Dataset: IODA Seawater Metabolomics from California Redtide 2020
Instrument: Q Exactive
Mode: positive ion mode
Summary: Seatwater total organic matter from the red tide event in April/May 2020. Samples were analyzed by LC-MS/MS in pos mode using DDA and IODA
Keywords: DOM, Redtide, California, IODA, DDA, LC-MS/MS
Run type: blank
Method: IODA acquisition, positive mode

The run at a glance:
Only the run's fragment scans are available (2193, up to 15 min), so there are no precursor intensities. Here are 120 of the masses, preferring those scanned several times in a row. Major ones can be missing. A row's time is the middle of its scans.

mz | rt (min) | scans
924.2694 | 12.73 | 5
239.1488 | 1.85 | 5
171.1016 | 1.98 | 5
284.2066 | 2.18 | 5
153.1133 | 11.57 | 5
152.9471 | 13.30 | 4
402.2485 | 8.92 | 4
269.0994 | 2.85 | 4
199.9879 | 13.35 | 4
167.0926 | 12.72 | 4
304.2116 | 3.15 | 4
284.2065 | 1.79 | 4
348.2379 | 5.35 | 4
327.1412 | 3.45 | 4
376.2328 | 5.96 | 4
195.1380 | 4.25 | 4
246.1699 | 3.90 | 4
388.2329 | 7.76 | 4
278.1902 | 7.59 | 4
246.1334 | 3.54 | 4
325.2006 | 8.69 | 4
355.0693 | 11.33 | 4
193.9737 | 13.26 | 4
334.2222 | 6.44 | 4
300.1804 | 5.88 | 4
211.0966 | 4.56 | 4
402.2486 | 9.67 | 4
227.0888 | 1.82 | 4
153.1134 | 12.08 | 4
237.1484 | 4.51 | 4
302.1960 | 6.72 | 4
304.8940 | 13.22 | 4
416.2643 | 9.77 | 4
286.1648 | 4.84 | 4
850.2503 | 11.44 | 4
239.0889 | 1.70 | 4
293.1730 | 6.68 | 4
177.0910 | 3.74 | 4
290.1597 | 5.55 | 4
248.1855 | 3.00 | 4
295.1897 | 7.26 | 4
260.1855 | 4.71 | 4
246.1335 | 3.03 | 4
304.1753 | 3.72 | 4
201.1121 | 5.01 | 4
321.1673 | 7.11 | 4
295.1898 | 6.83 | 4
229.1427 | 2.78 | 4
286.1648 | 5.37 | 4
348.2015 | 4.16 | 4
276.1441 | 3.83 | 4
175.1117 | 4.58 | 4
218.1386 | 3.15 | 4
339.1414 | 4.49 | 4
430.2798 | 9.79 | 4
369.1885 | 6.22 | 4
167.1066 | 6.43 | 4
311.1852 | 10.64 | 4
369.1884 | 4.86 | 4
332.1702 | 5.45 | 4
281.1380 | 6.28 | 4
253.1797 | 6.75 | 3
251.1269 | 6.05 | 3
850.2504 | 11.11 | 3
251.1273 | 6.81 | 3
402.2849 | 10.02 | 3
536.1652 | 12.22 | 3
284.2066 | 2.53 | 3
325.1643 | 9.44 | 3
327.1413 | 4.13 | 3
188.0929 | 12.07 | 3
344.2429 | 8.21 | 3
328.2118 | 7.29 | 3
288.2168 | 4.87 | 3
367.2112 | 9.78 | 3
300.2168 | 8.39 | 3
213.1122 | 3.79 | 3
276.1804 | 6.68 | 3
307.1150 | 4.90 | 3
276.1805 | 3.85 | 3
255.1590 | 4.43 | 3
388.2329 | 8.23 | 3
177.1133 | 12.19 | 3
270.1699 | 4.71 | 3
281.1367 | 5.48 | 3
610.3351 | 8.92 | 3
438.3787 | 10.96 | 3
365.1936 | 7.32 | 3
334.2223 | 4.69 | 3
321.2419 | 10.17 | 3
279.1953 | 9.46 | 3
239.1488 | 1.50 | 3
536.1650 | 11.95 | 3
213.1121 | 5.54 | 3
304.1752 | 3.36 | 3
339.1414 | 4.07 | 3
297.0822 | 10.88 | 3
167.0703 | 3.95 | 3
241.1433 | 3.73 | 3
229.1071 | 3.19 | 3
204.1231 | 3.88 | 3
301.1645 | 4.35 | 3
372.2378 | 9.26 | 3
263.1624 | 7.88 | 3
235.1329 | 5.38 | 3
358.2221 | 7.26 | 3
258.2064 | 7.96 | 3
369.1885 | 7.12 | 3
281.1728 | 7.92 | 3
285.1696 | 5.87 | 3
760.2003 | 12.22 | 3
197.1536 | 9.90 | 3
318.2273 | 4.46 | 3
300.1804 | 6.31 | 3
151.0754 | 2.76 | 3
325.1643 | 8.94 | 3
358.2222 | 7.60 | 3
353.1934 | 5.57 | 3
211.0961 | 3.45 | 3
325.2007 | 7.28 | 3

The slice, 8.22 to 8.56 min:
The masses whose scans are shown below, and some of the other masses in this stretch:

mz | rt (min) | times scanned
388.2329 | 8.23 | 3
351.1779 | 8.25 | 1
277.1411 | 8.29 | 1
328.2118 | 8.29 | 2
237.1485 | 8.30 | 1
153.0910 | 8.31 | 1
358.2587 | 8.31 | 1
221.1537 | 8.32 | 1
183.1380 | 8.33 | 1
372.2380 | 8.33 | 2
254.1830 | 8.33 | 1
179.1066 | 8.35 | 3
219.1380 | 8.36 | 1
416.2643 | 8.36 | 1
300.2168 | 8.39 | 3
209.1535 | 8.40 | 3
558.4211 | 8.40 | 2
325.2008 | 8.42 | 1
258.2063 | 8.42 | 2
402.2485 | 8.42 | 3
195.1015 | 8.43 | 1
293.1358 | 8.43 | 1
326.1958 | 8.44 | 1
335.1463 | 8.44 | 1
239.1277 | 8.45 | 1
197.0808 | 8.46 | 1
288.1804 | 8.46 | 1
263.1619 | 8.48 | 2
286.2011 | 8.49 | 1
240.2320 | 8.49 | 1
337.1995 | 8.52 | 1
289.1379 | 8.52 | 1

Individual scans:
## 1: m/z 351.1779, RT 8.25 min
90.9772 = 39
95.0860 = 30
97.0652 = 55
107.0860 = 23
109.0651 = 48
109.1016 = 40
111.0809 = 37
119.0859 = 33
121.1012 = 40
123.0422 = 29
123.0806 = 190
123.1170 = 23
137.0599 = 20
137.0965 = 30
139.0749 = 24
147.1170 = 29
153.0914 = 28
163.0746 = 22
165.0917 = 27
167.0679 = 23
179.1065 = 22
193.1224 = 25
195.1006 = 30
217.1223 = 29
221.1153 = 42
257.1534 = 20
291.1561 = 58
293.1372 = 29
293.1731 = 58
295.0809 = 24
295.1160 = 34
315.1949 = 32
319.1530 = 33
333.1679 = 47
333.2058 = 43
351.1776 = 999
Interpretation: Ion formula probably C17H28NaO6+.
Peaks: 95.0860 C7H11+; 97.0652 C6H9O+; 107.0860 C8H11+; 109.0651 C7H9O+; 109.1016 C8H13+; 111.0809 C7H11O+; 119.0859 C9H11+; 123.0422 C5H8NaO2+; 123.1170 C9H15+; 137.0599 C8H9O2+; 139.0749 C8H11O2+; 147.1170 C11H15+; 153.0914 C9H13O2+ (C8H15NaO4 lost); 163.0746 C8H12NaO2+ (C9H16O4 lost); 165.0917 C10H13O2+ (C7H15NaO4 lost); 167.0679 C7H12NaO3+ (C10H16O3 lost); 179.1065 C11H15O2+ (C6H13NaO4 lost); 193.1224 C12H17O2+ (C5H11NaO4 lost); 195.1006 C9H16NaO3+ (C8H12O3 lost); 217.1223 C14H17O2+; 221.1153 C11H18NaO3+ (C6H10O3 lost); 291.1561 C15H24NaO4+ (C2H4O2 lost); 293.1372 C14H22NaO5+ (C3H6O lost); 293.1731 C15H26NaO4+ (C2H2O2 lost); 295.1160 C13H20NaO6+ (C4H8 lost); 319.1530 C16H24NaO5+ (CH4O lost); 333.1679 C17H26NaO5+ (H2O lost); 351.1776 C17H28NaO6+ precursor

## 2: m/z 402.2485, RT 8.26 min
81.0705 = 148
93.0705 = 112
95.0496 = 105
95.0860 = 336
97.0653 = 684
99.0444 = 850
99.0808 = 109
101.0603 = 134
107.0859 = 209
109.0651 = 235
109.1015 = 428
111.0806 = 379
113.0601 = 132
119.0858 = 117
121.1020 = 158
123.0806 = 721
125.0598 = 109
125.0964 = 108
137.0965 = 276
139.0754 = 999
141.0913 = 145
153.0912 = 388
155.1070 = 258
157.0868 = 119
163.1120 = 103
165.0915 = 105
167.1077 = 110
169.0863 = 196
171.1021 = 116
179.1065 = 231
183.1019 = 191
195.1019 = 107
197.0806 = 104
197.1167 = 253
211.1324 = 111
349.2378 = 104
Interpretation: Ion formula probably C20H36NO7+.
Peaks: 81.0705 C6H9+; 93.0705 C7H9+; 95.0496 C6H7O+; 95.0860 C7H11+; 97.0653 C6H9O+; 99.0444 C5H7O2+; 99.0808 C6H11O+; 101.0603 C5H9O2+; 107.0859 C8H11+; 109.0651 C7H9O+; 109.1015 C8H13+; 111.0806 C7H11O+; 113.0601 C6H9O2+; 119.0858 C9H11+; 125.0598 C7H9O2+; 125.0964 C8H13O+; 139.0754 C8H11O2+; 141.0913 C8H13O2+; 153.0912 C9H13O2+; 155.1070 C9H15O2+; 157.0868 C8H13O3+; 163.1120 C11H15O+; 165.0915 C10H13O2+; 167.1077 C10H15O2+; 169.0863 C9H13O3+; 171.1021 C9H15O3+; 179.1065 C11H15O2+; 183.1019 C10H15O3+; 195.1019 C11H15O3+; 197.0806 C10H13O4+; 197.1167 C11H17O3+; 211.1324 C12H19O3+ (C8H17NO4 lost)

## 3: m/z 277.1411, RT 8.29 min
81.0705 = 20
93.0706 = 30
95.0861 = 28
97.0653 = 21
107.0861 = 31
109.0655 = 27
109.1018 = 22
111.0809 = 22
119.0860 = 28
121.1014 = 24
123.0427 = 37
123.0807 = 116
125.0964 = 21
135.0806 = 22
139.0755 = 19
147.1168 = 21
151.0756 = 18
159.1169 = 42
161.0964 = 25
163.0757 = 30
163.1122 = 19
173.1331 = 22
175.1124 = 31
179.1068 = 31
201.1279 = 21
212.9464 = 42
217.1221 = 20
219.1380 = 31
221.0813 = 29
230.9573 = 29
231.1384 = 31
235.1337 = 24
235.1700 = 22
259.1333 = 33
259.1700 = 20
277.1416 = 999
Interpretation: Ion C14H22NaO4+, likely [M+Na]+ of C14H22O4; structure open.
Peaks: 81.0705 C6H9+ (C8H13NaO4 lost); 93.0706 C7H9+ (C7H13NaO4 lost); 95.0861 C7H11+ (C7H11NaO4 lost); 97.0653 C6H9O+ (C8H13NaO3 lost); 107.0861 C8H11+ (C6H11NaO4 lost); 109.0655 C7H9O+ (C7H13NaO3 lost); 109.1018 C8H13+ (C6H9NaO4 lost); 111.0809 C7H11O+ (C7H11NaO3 lost); 119.0860 C9H11+ (C5H11NaO4 lost); 123.0427 C5H8NaO2+ (C9H14O2 lost); 125.0964 C8H13O+ (C6H9NaO3 lost); 135.0806 C9H11O+ (C5H11NaO3 lost); 139.0755 C8H11O2+ (C6H11NaO2 lost); 147.1168 C11H15+ (C3H7NaO4 lost); 151.0756 C9H11O2+ (C5H11NaO2 lost); 159.1169 C12H15+; 161.0964 C11H13O+; 163.0757 C10H11O2+; 163.1122 C11H15O+ (C3H7NaO3 lost); 173.1331 C13H17+; 175.1124 C12H15O+; 179.1068 C11H15O2+ (C3H7NaO2 lost); 201.1279 C14H17O+; 217.1221 C14H17O2+; 219.1380 C14H19O2+; 235.1337 C14H19O3+; 277.1416 C14H22NaO4+ precursor

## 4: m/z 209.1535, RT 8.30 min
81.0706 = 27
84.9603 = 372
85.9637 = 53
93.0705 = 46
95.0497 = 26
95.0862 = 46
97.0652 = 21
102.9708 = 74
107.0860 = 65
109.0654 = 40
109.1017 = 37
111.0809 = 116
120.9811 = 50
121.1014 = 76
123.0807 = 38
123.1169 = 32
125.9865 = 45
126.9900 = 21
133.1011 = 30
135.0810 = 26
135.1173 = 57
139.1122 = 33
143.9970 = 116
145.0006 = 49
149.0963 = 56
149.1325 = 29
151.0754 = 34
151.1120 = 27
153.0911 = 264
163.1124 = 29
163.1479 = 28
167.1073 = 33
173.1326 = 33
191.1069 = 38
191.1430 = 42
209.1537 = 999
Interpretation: Ion formula C13H21O2+; adduct and structure open. A better scan would help confirm this.
Peaks: 81.0706 C6H9+ (C7H12O2 lost); 93.0705 C7H9+ (C6H12O2 lost); 95.0497 C6H7O+ (C7H14O lost); 95.0862 C7H11+ (C6H10O2 lost); 97.0652 C6H9O+ (C7H12O lost); 107.0860 C8H11+ (C5H10O2 lost); 109.0654 C7H9O+ (C6H12O lost); 109.1017 C8H13+ (C5H8O2 lost); 111.0809 C7H11O+ (C6H10O lost); 123.1169 C9H15+ (C4H6O2 lost); 133.1011 C10H13+ (C3H8O2 lost); 135.0810 C9H11O+ (C4H10O lost); 135.1173 C10H15+ (C3H6O2 lost); 139.1122 C9H15O+ (C4H6O lost); 149.0963 C10H13O+ (C3H8O lost); 149.1325 C11H17+ (C2H4O2 lost); 151.0754 C9H11O2+ (C4H10 lost); 151.1120 C10H15O+ (C3H6O lost); 153.0911 C9H13O2+ (C4H8 lost); 163.1124 C11H15O+ (C2H6O lost); 163.1479 C12H19+ (CH2O2 lost); 167.1073 C10H15O2+ (C3H6 lost); 173.1326 C13H17+ (2 H2O lost); 191.1430 C13H19O+ (H2O lost); 209.1537 C13H21O2+ precursor

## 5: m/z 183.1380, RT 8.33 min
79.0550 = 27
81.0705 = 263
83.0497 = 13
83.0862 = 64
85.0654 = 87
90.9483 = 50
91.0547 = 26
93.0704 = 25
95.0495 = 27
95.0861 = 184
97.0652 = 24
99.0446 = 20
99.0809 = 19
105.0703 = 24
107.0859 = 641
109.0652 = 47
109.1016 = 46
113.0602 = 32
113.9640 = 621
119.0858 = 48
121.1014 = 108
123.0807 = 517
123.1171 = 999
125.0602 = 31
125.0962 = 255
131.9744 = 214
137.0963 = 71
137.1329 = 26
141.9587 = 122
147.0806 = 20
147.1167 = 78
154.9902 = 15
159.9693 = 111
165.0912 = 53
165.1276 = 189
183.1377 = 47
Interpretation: Ion C11H19O2+, likely [M+H]+ of C11H18O2; structure open.
Ranked candidates for C11H18O2 [M+H]+: CC1(C)CCCC2(C)OC(=O)CC12 (0.09); 6-(3-hexenyl)tetrahydro-2H-pyran-2-one, CCC=CCCC1CCCC(=O)O1 (0.07); other (0.84)
Peaks: 81.0705 C6H9+ (C5H10O2 lost); 83.0862 C6H11+ (C5H8O2 lost); 85.0654 C5H9O+ (C6H10O lost); 95.0861 C7H11+ (C4H8O2 lost); 107.0859 C8H11+ (C3H8O2 lost); 109.0652 C7H9O+ (C4H10O lost); 109.1016 C8H13+ (C3H6O2 lost); 119.0858 C9H11+; 123.1171 C9H15+ (C2H4O2 lost); 125.0962 C8H13O+ (C3H6O lost); 147.1167 C11H15+ (2 H2O lost); 165.1276 C11H17O+ (H2O lost); 183.1377 C11H19O2+ precursor

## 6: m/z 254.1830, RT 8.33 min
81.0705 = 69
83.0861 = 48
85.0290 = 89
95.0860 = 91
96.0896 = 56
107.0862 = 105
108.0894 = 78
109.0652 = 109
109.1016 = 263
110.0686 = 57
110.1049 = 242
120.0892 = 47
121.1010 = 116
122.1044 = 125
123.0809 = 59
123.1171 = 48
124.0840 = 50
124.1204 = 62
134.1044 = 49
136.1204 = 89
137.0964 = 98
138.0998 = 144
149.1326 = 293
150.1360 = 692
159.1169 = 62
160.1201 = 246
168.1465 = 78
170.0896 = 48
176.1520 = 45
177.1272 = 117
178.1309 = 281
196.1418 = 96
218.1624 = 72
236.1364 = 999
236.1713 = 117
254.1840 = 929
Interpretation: Ion formula C15H25O3+; adduct and structure open. The selected precursor is its M+1 isotope peak.

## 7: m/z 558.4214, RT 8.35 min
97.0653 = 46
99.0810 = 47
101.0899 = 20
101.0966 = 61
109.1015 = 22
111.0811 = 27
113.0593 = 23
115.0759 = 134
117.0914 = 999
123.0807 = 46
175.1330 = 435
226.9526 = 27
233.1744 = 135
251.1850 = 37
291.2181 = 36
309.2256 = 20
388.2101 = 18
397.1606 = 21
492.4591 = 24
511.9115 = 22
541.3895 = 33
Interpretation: Tentatively PPG (9), CC(O)COC(C)COC(C)COC(C)COC(C)COC(C)COC(C)COC(C)COC(C)CO (C27H56O10, [M+NH4]+).
Ranked candidates for C27H56O10 [M+NH4]+: PPG (9), CC(O)COC(C)COC(C)COC(C)COC(C)COC(C)COC(C)COC(C)COC(C)CO (0.67); other (0.33)
Peaks: 97.0653 C6H9O+; 99.0810 C6H11O+; 101.0966 C6H13O+; 115.0759 C6H11O2+; 117.0914 C6H13O2+; 175.1330 C9H19O3+; 233.1744 C12H25O4+

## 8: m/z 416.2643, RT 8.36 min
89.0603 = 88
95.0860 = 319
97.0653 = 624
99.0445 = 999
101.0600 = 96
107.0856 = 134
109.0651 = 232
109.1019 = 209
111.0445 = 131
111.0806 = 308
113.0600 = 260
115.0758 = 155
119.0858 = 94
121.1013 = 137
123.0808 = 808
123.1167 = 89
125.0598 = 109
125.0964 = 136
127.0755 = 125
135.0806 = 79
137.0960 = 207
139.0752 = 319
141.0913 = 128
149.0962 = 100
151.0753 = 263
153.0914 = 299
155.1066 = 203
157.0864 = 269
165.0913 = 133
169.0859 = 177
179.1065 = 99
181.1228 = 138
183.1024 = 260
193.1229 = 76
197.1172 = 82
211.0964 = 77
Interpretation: Ion C21H38NO7+, likely [M+NH4]+ of C21H34O7; structure open.
Peaks: 89.0603 C4H9O2+; 95.0860 C7H11+; 97.0653 C6H9O+; 99.0445 C5H7O2+; 101.0600 C5H9O2+; 107.0856 C8H11+; 109.0651 C7H9O+; 109.1019 C8H13+; 111.0445 C6H7O2+; 111.0806 C7H11O+; 113.0600 C6H9O2+; 115.0758 C6H11O2+; 119.0858 C9H11+; 123.1167 C9H15+; 125.0598 C7H9O2+; 125.0964 C8H13O+; 127.0755 C7H11O2+; 135.0806 C9H11O+; 139.0752 C8H11O2+; 141.0913 C8H13O2+; 149.0962 C10H13O+; 151.0753 C9H11O2+; 153.0914 C9H13O2+; 155.1066 C9H15O2+; 157.0864 C8H13O3+; 165.0913 C10H13O2+; 169.0859 C9H13O3+; 179.1065 C11H15O2+; 181.1228 C11H17O2+; 183.1024 C10H15O3+; 193.1229 C12H17O2+; 197.1172 C11H17O3+; 211.0964 C11H15O4+

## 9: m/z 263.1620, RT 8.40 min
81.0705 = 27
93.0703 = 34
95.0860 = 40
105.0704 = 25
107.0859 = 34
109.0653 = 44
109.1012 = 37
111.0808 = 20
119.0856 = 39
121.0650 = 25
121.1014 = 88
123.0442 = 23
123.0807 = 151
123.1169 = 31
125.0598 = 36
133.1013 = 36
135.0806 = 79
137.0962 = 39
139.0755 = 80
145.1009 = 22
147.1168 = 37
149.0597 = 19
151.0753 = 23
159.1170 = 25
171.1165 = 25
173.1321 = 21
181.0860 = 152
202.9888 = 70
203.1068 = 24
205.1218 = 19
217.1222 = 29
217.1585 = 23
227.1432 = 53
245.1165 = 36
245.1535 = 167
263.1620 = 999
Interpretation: Ion formula probably C11H23N2O5+. The call may need more than this one scan.
Peaks: 81.0705 C6H9+ (C5H14N2O5 lost); 93.0703 C7H9+; 95.0860 C7H11+ (C4H12N2O5 lost); 105.0704 C8H9+; 107.0859 C8H11+; 109.0653 C7H9O+; 109.1012 C8H13+ (C3H10N2O5 lost); 111.0808 C7H11O+ (C4H12N2O4 lost); 119.0856 C9H11+; 121.0650 C8H9O+; 123.0442 C7H7O2+; 123.1169 C9H15+ (C2H8N2O5 lost); 125.0598 C7H9O2+; 133.1013 C10H13+; 135.0806 C9H11O+; 139.0755 C8H11O2+; 149.0597 C9H9O2+; 151.0753 C9H11O2+; 181.0860 C10H13O3+; 263.1620 C11H23N2O5+ precursor

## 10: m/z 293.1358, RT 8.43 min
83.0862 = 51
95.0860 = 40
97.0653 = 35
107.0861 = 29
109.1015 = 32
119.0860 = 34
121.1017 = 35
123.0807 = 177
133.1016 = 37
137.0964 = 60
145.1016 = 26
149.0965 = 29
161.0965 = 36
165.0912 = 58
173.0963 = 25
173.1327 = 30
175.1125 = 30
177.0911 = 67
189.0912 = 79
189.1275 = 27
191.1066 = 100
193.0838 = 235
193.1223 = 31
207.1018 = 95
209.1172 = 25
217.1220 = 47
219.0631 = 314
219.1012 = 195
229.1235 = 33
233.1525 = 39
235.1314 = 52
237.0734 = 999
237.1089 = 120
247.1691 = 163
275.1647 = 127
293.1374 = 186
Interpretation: Ion formula probably C14H22NaO5+. This ion alone may not settle the call.
Peaks: 83.0862 C6H11+; 95.0860 C7H11+ (C7H11NaO5 lost); 165.0912 C10H13O2+ (C4H9NaO3 lost); 177.0911 C11H13O2+; 189.0912 C12H13O2+; 191.1066 C12H15O2+; 193.0838 C9H14NaO3+ (C5H8O2 lost); 207.1018 C12H15O3+; 217.1220 C14H17O2+; 219.0631 C10H12NaO4+ (C4H10O lost); 235.1314 C12H20NaO3+ (C2H2O2 lost); 237.0734 C10H14NaO5+ (C4H8 lost); 293.1374 C14H22NaO5+ precursor

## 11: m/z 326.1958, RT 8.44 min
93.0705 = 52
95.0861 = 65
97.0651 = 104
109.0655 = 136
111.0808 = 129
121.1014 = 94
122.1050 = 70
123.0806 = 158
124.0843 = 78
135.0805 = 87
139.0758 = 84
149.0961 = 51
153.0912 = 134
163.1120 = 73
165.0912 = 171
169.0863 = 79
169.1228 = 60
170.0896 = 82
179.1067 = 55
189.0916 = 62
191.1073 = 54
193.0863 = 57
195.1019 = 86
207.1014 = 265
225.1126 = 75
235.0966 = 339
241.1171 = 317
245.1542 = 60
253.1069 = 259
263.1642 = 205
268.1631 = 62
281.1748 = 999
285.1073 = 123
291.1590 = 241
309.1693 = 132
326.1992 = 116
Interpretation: Ion formula probably C17H28NO5+.
Peaks: 93.0705 C7H9+; 95.0861 C7H11+; 97.0651 C6H9O+; 109.0655 C7H9O+; 111.0808 C7H11O+; 135.0805 C9H11O+ (C8H17NO4 lost); 139.0758 C8H11O2+ (C9H17NO3 lost); 149.0961 C10H13O+ (C7H15NO4 lost); 153.0912 C9H13O2+ (C8H15NO3 lost); 163.1120 C11H15O+ (C6H13NO4 lost); 165.0912 C10H13O2+ (C7H15NO3 lost); 169.0863 C9H13O3+ (C8H15NO2 lost); 169.1228 C10H17O2+ (C7H11NO3 lost); 179.1067 C11H15O2+ (C6H13NO3 lost); 191.1073 C12H15O2+ (C5H13NO3 lost); 193.0863 C11H13O3+ (C6H15NO2 lost); 195.1019 C11H15O3+ (C6H13NO2 lost); 207.1014 C12H15O3+ (C5H13NO2 lost); 225.1126 C12H17O4+ (C5H11NO lost); 245.1542 C16H21O2+; 253.1069 C13H17O5+ (C4H11N lost); 263.1642 C16H23O3+ (CH5NO2 lost); 281.1748 C16H25O4+ (CH3NO lost); 291.1590 C17H23O4+ (H2O + NH3 lost); 309.1693 C17H25O5+ (NH3 lost); 326.1992 C17H28NO5+ precursor

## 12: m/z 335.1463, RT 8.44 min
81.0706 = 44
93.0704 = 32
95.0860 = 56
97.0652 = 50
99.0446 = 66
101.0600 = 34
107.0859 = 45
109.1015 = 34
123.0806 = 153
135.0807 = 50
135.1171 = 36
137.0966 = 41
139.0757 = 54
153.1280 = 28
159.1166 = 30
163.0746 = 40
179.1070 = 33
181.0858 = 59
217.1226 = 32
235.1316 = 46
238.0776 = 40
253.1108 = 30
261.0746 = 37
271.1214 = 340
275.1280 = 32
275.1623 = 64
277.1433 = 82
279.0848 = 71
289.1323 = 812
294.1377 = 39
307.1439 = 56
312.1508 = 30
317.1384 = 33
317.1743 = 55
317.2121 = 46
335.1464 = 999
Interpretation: Fragments with one fitting formula: 107.0859 C8H11+, 99.0446 C5H7O2+, 95.0860 C7H11+, 81.0706 C6H9+.

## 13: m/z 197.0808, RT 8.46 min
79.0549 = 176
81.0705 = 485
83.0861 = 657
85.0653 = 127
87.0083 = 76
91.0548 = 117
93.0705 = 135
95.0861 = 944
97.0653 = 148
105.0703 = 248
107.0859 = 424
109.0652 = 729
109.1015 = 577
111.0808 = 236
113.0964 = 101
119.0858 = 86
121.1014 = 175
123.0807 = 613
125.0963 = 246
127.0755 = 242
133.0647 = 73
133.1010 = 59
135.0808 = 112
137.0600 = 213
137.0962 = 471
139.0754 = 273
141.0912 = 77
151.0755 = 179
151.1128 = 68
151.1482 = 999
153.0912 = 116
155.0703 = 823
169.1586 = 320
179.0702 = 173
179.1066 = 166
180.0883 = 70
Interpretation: Ion C10H13O4+, likely [M+H]+ of C10H12O4; structure open.
Peaks: 79.0549 C6H7+ (C4H6O4 lost); 81.0705 C6H9+ (C4H4O4 lost); 83.0861 C6H11+ (C4H2O4 lost); 85.0653 C5H9O+ (C5H4O3 lost); 87.0083 C3H3O3+ (C7H10O lost); 91.0548 C7H7+ (C3H6O4 lost); 93.0705 C7H9+ (C3H4O4 lost); 95.0861 C7H11+ (C3H2O4 lost); 97.0653 C6H9O+ (C4H4O3 lost); 105.0703 C8H9+ (C2H4O4 lost); 107.0859 C8H11+ (C2H2O4 lost); 109.0652 C7H9O+ (C3H4O3 lost); 109.1015 C8H13+ (C2O4 lost); 111.0808 C7H11O+ (C3H2O3 lost); 113.0964 C7H13O+ (C3O3 lost); 119.0858 C9H11+ (CH2O4 lost); 125.0963 C8H13O+ (C2O3 lost); 127.0755 C7H11O2+ (C3H2O2 lost); 133.0647 C9H9O+ (CH2O2 + H2O lost); 135.0808 C9H11O+ (CH2O3 lost); 137.0600 C8H9O2+ (C2H4O2 lost); 139.0754 C8H11O2+ (C2H2O2 lost); 141.0912 C8H13O2+ (C2O2 lost); 151.0755 C9H11O2+ (CH2O2 lost); 153.0912 C9H13O2+ (CO2 lost); 155.0703 C8H11O3+ (C2H2O lost); 179.0702 C10H11O3+ (H2O lost)

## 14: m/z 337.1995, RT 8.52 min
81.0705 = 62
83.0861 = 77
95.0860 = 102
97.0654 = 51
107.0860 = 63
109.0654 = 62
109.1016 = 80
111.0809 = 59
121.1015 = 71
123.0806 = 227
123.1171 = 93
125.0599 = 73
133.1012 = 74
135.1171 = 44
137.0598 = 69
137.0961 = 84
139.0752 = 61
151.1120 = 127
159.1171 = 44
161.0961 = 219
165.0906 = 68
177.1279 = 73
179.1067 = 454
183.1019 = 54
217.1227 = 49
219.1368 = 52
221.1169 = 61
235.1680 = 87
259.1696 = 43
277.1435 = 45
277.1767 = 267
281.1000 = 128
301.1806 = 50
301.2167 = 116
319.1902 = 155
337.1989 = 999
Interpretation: Mass differences fit H2O to 319.1902, 2 H2O to 301.1806. Fragments with one fitting formula: 159.1171 C12H15+, 135.1171 C10H15+, 133.1012 C10H13+, 123.1171 C9H15+, 109.1016 C8H13+, 107.0860 C8H11+, 97.0654 C6H9O+, 95.0860 C7H11+, 83.0861 C6H11+, 81.0705 C6H9+. Ranked ion formulas (unconfirmed): C17H30NaO5+ 0.15.

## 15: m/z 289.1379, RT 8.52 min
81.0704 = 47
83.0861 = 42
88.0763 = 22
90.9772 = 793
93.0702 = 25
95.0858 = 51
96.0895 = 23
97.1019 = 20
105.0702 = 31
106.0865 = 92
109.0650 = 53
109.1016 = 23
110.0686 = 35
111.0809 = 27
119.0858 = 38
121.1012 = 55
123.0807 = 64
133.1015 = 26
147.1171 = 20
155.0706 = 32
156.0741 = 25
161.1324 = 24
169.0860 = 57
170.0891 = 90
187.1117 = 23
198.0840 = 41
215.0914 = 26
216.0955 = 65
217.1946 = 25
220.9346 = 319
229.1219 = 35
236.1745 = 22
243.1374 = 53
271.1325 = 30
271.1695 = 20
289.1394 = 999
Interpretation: Fragments with one fitting formula: 106.0865 C4H12NO2+, 95.0858 C7H11+, 83.0861 C6H11+, 81.0704 C6H9+.

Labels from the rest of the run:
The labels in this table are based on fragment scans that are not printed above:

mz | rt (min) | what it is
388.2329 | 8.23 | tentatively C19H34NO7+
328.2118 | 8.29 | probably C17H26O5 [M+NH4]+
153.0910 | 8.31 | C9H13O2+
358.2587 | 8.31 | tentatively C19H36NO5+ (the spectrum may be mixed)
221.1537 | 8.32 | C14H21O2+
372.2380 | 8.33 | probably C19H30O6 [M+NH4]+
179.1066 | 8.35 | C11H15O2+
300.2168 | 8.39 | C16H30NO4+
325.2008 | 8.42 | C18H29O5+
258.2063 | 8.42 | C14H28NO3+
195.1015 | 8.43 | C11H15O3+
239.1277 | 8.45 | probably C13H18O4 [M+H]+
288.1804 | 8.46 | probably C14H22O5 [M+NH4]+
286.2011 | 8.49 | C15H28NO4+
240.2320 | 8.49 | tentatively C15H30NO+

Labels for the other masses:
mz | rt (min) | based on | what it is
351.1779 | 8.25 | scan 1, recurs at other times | tentatively C17H28NaO6+ (perhaps background, or a peak's tail)
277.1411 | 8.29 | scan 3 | probably C14H22O4 [M+Na]+
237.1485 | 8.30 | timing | probably [M+H-H2O]+ of the molecule that gives 277.1411 (C14H22O4)
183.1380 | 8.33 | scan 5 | probably C11H18O2 [M+H]+
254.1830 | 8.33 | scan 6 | perhaps an isotope peak of C15H25O3+
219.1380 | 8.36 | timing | probably [M+H-2H2O]+ of the molecule that gives 277.1411 (C14H22O4)
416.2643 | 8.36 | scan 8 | probably C21H34O7 [M+NH4]+
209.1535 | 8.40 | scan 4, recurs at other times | probably C13H21O2+ (perhaps background, or a peak's tail)
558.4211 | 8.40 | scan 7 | tentatively PPG (9), C27H56O10 [M+NH4]+, usually a lab contaminant
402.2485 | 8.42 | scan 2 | tentatively C20H36NO7+
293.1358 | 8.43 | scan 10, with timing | probably [M+Na]+ of the molecule that gives 288.1804 (C14H22O5)
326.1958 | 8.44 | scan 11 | tentatively C17H28NO5+
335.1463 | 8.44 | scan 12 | unknown
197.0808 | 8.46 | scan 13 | probably C10H12O4 [M+H]+
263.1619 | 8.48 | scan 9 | tentatively C11H23N2O5+
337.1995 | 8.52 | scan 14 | unknown
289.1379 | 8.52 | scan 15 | unknown

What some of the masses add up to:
- At 8.29 min, 3 masses probably come from one molecule, C14H22O4: 277.1411 [M+Na]+, 237.1485 [M+H-H2O]+ and 219.1380 [M+H-2H2O]+.
- At 8.46 min, 2 masses probably come from one molecule, C14H22O5: 288.1804 [M+NH4]+ and 293.1358 [M+Na]+.